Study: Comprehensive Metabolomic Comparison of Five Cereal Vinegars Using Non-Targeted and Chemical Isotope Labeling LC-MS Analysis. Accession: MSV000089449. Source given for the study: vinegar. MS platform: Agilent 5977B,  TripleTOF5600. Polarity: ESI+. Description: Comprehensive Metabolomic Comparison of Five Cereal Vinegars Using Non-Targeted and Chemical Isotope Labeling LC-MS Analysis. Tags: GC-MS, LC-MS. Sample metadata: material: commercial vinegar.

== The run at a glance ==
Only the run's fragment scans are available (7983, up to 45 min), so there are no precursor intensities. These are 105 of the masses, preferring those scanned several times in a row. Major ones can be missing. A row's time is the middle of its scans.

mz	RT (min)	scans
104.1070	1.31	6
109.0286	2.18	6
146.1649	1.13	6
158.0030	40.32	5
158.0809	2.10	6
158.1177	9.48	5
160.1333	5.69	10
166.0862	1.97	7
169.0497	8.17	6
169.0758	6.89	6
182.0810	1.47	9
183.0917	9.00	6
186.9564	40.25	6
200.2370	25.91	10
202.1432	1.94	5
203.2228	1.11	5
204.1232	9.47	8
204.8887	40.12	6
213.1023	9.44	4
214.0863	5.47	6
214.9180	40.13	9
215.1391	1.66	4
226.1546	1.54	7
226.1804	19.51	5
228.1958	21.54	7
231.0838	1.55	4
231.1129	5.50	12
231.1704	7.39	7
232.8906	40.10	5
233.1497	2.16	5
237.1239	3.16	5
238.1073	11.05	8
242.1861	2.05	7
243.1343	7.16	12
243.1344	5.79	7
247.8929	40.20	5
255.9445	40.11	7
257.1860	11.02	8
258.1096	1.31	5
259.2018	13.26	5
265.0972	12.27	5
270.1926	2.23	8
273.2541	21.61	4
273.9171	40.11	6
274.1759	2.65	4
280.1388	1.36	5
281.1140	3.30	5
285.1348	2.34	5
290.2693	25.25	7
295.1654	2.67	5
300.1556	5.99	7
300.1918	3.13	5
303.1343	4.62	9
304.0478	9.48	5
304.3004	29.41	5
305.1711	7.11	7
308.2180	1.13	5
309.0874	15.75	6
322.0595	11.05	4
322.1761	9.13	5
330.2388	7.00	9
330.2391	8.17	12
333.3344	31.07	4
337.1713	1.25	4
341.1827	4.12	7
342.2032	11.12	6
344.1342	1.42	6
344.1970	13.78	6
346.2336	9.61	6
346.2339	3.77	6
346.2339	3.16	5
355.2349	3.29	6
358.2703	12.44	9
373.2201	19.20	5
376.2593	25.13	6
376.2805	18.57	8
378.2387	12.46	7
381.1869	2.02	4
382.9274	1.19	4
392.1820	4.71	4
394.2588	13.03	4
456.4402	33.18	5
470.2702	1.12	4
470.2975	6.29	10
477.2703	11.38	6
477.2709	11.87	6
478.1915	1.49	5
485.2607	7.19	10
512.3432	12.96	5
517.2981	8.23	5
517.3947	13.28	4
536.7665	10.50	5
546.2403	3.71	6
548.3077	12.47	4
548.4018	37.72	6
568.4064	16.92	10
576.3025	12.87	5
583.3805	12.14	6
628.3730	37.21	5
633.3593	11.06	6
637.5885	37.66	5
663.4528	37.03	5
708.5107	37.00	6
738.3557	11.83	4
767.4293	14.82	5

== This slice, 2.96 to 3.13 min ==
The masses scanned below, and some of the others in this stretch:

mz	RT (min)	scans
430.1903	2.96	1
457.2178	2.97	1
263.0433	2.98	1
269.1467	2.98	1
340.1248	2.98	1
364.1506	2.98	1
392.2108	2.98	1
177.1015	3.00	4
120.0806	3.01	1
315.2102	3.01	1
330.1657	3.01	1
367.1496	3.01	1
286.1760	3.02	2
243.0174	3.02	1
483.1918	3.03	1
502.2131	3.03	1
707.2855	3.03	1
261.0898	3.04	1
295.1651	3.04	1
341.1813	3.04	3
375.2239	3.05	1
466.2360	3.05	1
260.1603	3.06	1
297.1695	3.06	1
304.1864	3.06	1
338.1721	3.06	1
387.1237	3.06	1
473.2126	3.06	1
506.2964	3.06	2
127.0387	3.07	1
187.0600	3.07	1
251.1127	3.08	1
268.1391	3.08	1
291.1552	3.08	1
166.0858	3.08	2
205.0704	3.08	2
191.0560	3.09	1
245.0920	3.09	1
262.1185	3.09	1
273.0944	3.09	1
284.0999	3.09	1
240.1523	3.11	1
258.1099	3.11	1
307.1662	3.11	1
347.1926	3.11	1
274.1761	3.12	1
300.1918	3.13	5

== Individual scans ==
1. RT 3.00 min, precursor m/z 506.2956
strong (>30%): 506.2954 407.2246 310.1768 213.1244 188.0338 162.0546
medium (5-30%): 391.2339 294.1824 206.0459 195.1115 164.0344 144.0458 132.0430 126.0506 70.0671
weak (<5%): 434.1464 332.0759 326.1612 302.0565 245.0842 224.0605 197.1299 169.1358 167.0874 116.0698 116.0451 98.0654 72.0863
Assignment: Ion C25H40N5O6+, likely [M+H]+ of C25H39N5O6; structure open. This scan alone may not settle the call. Confidence 0.87.
Peak assignments: 506.2954 precursor; 391.2339 C20H31N4O4+; 326.1612 C16H24NO6+; 310.1768 C15H24N3O4+; 294.1824 C15H24N3O3+; 213.1244 C10H17N2O3+; 197.1299 C10H17N2O2+; 188.0338 C10H6NO3+; 164.0344 C8H6NO3+; 162.0546 C9H8NO2+; 144.0458 C9H6NO+
Structure candidates for C25H39N5O6 [M+H]+, most likely first: CC(C)C(N)C(=O)N1CCCC1C(=O)N1CCCC1C(=O)N1CCCC1C(=O)N1CCCC1C(=O)O (in silico): 15%; not listed: 85%

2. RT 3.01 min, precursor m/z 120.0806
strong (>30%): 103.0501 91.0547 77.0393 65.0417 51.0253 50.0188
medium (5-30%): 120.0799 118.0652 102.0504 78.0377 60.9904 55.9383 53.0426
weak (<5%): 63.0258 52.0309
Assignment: The ion is C8H10N+. May be an in-source fragment.

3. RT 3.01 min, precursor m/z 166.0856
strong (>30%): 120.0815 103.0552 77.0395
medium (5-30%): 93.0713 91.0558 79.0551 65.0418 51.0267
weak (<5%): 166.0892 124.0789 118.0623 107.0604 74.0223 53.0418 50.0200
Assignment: [M+H]+ of Phenylalanine (C9H11NO2); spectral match. NC(Cc1ccccc1)C(=O)O. Compound class: Carboxylic acids and derivatives.
Peak assignments: 120.0815 C8H10N+ phenylalanine immonium; 103.0552 C8H7+; 93.0713 C7H9+ from *Cc1ccccc1; 79.0551 C6H7+ from *c1ccccc1; 77.0395 C6H5+ phenyl

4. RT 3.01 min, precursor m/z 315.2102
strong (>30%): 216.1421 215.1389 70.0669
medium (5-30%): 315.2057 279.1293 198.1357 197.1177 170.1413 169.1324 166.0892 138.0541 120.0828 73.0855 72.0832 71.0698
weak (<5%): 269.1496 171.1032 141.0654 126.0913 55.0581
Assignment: Best ion formula, uncertain: C15H28N3O4+. What was isolated is the M+1 isotope of that ion.

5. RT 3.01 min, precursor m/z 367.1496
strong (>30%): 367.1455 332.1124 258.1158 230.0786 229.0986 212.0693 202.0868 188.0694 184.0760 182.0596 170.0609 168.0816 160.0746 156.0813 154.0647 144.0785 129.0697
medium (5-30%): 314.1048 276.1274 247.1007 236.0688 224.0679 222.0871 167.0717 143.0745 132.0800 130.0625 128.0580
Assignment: Formula C17H22N2O7, ion [M+H]+. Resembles 1-beta-D-Glucopyranosyl-L-tryptophan (NC(Cc1cn(C2OC(CO)C(O)C(O)C2O)c2ccccc12)C(=O)O) but not peak for peak; possibly an isomer. Belongs to Nucleoside and nucleotide analogues.
Peak assignments: 332.1124 C17H18NO6+; 314.1048 C17H16NO5+; 230.0786 C10H14O6+•; 229.0986 C13H13N2O2+; 212.0693 C10H12O5+•; 202.0868 C12H12NO2+; 184.0760 C12H10NO+; 182.0596 C12H8NO+; 170.0609 C11H8NO+; 168.0816 C12H10N+; 156.0813 C11H10N+; 132.0800 C9H10N+; 129.0697 C10H9+

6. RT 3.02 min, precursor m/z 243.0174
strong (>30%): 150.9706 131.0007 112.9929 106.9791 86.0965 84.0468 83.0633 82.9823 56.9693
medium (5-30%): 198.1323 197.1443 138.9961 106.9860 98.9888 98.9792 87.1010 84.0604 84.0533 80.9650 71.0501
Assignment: Precursor loses C6H10O5 to 80.9650. By mass alone: 71.0501 C4H7O+.

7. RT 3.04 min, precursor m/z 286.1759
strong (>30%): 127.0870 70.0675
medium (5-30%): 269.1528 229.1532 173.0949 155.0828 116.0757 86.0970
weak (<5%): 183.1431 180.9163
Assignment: The ion is C13H24N3O4+. Another ion of the same compound would help confirm this. Some main peaks are unassigned, so the spectrum may be mixed.

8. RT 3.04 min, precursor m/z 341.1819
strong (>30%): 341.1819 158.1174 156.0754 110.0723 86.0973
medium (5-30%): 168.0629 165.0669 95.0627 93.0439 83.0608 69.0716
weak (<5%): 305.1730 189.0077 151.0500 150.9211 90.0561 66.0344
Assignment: Ion C15H25N4O5+, likely [M+H]+ of C15H24N4O5; structure open. This scan alone may not settle the call. Confidence 0.89.
Peak assignments: 341.1819 precursor; 168.0629 C3H10N3O5+; 165.0669 C8H9N2O2+; 158.1174 C8H16NO2+; 110.0723 C5H8N3+; 93.0439 C5H5N2+; 86.0973 C5H12N+; 83.0608 C4H7N2+
Structure candidates for C15H24N4O5 [M+H]+, most likely first: CCC(C)C(NC(=O)C(C)O)C(=O)NC(Cc1cnc[nH]1)C(=O)O (in silico): 5%; CC(C)CC(NC(=O)C(C)O)C(=O)NC(Cc1cnc[nH]1)C(=O)O (in silico): 5%; not listed: 90%

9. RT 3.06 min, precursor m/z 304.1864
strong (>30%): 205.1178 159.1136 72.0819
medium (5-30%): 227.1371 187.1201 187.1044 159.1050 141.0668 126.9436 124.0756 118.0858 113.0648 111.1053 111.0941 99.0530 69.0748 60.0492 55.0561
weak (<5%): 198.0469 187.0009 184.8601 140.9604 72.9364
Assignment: Ion C13H26N3O5+, likely [M+H]+ of C13H25N3O5; structure open. Confidence 0.95.
Peak assignments: 205.1178 C8H17N2O4+; 159.1136 C7H15N2O2+; 159.1050 C11H13N+•; 141.0668 C6H9N2O2+; 124.0756 C7H10NO+; 118.0858 C5H12NO2+; 72.0819 C4H10N+
Structure candidates for C13H25N3O5 [M+H]+, most likely first: Val-Ser-Val, CC(C)C(N)C(=O)NC(CO)C(=O)NC(C(=O)O)C(C)C: 49%; not listed: 51%

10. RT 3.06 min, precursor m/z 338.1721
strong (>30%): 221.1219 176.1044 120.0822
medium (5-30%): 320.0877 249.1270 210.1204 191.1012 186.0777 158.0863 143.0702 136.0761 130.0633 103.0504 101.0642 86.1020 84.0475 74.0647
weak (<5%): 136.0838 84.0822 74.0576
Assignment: Tentatively Phe-Thr-Ala, CC(NC(=O)C(NC(=O)C(N)Cc1ccccc1)C(C)O)C(=O)O or a related isomer (C16H23N3O5, [M+H]+). This scan alone may not settle the call. Confidence 0.51.
Peak assignments: 249.1270 C16H15N3+•; 186.0777 C8H12NO4+; 143.0702 C7H11O3+; 136.0761 C8H10NO+; 120.0822 C8H10N+; 103.0504 C3H7N2O2+
Structure candidates for C16H23N3O5 [M+H]+, most likely first: Phe-Thr-Ala, CC(NC(=O)C(NC(=O)C(N)Cc1ccccc1)C(C)O)C(=O)O: 29%; not listed: 71%

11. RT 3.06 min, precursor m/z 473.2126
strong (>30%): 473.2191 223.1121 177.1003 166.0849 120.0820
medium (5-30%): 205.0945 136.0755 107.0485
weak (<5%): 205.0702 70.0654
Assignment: By mass alone: 120.0820 C8H10N+. Often a marker: 120.0820 (phenylalanine immonium); isomers are possible. Ranked ion formulas (unconfirmed): C21H33N2O10+ 0.14.

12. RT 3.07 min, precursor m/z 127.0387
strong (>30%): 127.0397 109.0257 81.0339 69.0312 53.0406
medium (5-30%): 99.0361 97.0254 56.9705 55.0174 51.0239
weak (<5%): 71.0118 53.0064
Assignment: The ion is C6H7O3+. This scan alone may not settle the call.

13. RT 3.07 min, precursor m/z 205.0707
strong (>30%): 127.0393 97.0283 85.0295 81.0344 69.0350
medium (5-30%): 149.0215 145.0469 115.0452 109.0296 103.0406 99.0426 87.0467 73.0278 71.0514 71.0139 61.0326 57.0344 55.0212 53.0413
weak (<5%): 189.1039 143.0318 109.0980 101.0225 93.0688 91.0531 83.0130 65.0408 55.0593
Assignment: The ion is C8H13O6+. Confidence 1.00.
Peak assignments: 127.0393 C6H7O3+; 109.0296 C6H5O2+; 101.0225 C4H5O3+; 97.0283 C5H5O2+; 85.0295 C4H5O2+; 83.0130 C4H3O2+; 81.0344 C5H5O+; 73.0278 C3H5O2+; 71.0139 C3H3O2+; 57.0344 C3H5O+

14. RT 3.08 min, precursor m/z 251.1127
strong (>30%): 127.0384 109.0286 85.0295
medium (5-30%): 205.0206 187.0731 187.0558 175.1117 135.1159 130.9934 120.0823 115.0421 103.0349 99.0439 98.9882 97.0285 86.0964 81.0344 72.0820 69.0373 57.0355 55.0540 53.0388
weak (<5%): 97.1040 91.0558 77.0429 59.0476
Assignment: By mass alone: 86.0964 C5H12N+, 85.0295 C4H5O2+, 81.0344 C5H5O+, 72.0820 C4H10N+, 55.0540 C4H7+, 53.0388 C4H5+.

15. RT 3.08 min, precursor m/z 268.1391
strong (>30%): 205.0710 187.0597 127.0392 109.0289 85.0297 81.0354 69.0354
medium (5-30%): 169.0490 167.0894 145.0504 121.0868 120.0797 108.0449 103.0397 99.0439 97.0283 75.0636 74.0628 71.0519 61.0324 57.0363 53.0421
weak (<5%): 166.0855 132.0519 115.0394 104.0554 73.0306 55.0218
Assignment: Ion C10H22NO7+, likely [M+NH4]+ of C10H18O7; structure open. Confidence 0.99. Likely class: Organooxygen compounds.
Peak assignments: 205.0710 C8H13O6+; 187.0597 C8H11O5+; 169.0490 C8H9O4+; 145.0504 C6H9O4+; 127.0392 C6H7O3+; 121.0868 C5H13O3+; 109.0289 C6H5O2+; 103.0397 C4H7O3+; 99.0439 C5H7O2+; 97.0283 C5H5O2+; 85.0297 C4H5O2+
Structure candidates for C10H18O7 [M+NH4]+, most likely first: CCOC1OC(COC(C)=O)C(O)C(O)C1O (in silico): 12%; not listed: 88%

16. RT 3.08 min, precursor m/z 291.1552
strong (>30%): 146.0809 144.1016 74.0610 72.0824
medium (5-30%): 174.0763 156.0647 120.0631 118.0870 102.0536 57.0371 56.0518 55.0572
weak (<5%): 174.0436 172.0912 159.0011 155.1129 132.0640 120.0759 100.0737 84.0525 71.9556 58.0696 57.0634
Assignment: Ion C12H23N2O6+, likely [M+H]+ of C12H22N2O6; structure open. Confidence 0.78. Likely class: Carboxylic acids and derivatives.
Peak assignments: 174.0763 C7H12NO4+; 156.0647 C7H10NO3+; 146.0809 C6H12NO3+; 144.1016 C7H14NO2+; 118.0870 C5H12NO2+; 74.0610 C3H8NO+

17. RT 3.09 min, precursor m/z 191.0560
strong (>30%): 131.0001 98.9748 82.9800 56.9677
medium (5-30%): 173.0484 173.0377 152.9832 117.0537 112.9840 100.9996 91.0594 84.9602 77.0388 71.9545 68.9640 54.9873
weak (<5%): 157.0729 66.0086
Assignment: By mass alone: 117.0537 C5H9O3+.

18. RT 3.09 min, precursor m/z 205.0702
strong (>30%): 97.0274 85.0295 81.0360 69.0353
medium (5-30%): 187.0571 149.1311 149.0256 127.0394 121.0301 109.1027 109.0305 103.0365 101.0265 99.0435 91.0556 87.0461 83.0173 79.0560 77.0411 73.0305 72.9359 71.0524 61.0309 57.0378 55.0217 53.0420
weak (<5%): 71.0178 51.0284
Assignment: The ion is C8H13O6+. This scan alone may not settle the call. Some main peaks are unassigned, so the spectrum may be mixed.

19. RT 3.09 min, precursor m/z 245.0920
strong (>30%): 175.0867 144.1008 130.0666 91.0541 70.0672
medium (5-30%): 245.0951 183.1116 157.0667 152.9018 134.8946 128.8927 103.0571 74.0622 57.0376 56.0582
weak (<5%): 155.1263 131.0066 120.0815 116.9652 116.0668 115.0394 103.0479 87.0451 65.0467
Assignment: Best ion formula, uncertain: C13H13N2O3+. Some main peaks are unassigned, so the spectrum may be mixed.

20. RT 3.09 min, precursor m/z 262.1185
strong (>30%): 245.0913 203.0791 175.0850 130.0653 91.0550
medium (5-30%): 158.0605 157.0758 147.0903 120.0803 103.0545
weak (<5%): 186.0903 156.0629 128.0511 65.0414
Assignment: Ion C13H16N3O3+, likely [M+H]+ of C13H15N3O3; structure open. Confidence 0.85.
Peak assignments: 245.0913 C13H13N2O3+; 158.0605 C10H8NO+; 157.0758 C10H9N2+; 130.0653 C9H8N+; 120.0803 C8H10N+; 103.0545 C8H7+; 91.0550 C7H7+
Structure candidates for C13H15N3O3 [M+H]+, most likely first: 2-[(2S,5S)-5-benzyl-3,6-dioxopiperazin-2-yl]acetamide, NC(=O)CC1NC(=O)C(Cc2ccccc2)NC1=O (in silico): 21%; not listed: 79%

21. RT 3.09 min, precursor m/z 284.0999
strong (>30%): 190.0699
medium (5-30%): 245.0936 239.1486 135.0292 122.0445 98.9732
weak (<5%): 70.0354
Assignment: Elutes with scan 20, and together they fit one molecule, C13H15N3O3, as [M+H]+ there and [M+Na]+ here. The ion is then C13H15N3NaO3+.

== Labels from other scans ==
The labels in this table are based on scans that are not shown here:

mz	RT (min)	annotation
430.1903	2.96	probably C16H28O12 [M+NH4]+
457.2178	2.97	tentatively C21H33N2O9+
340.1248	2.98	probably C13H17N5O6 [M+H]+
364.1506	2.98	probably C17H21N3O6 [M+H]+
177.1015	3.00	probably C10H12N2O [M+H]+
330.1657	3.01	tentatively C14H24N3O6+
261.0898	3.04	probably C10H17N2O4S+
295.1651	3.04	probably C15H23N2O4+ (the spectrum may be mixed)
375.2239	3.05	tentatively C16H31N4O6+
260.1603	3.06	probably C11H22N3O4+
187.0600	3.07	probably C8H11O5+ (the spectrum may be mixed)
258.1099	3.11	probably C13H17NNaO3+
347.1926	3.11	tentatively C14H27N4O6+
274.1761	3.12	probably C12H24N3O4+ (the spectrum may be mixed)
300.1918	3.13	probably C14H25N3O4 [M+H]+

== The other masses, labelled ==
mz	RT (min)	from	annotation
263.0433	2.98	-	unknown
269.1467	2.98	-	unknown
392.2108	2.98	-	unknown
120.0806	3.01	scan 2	probably C8H10N+
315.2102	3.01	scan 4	perhaps an isotope peak of C15H28N3O4+
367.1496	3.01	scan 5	tentatively 1-beta-D-Glucopyranosyl-L-tryptophan or an isomer, C17H22N2O7 [M+H]+
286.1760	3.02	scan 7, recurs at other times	probably C13H24N3O4+ (the spectrum may be mixed) (perhaps background, or a peak's tail)
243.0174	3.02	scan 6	unknown
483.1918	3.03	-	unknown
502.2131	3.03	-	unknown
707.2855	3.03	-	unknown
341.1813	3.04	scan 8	probably C15H24N4O5 [M+H]+
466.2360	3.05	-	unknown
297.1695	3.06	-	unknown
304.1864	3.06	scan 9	probably C13H25N3O5 [M+H]+
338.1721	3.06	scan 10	tentatively Phe-Thr-Ala or an isomer, C16H23N3O5 [M+H]+
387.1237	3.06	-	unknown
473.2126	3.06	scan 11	unknown
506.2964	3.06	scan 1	probably C25H39N5O6 [M+H]+
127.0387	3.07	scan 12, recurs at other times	probably C6H7O3+ (perhaps background, or a peak's tail)
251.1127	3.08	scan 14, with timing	probably [M+H]+ of the molecule that gives 268.1391 (C10H18O7)
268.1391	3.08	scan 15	probably C10H18O7 [M+NH4]+
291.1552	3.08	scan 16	probably C12H22N2O6 [M+H]+
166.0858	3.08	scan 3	putatively Phenylalanine, C9H11NO2 [M+H]+
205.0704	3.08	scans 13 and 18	C8H13O6+
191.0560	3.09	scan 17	unknown
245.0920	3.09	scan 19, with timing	probably [M+H-NH3]+ of the molecule that gives 262.1185 (C13H15N3O3)
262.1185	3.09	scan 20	probably C13H15N3O3 [M+H]+
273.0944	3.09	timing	probably [M+Na]+ of the molecule that gives 268.1391 (C10H18O7)
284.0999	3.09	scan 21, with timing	probably [M+Na]+ of the molecule that gives 262.1185 (C13H15N3O3)
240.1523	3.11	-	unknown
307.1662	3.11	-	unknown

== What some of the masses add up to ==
- At 3.08 min, 3 masses probably come from one molecule, C10H18O7: 268.1391 [M+NH4]+, 251.1127 [M+H]+ and 273.0944 [M+Na]+.
- At 3.09 min, 3 masses probably come from one molecule, C13H15N3O3: 262.1185 [M+H]+, 284.0999 [M+Na]+ and 245.0920 [M+H-NH3]+.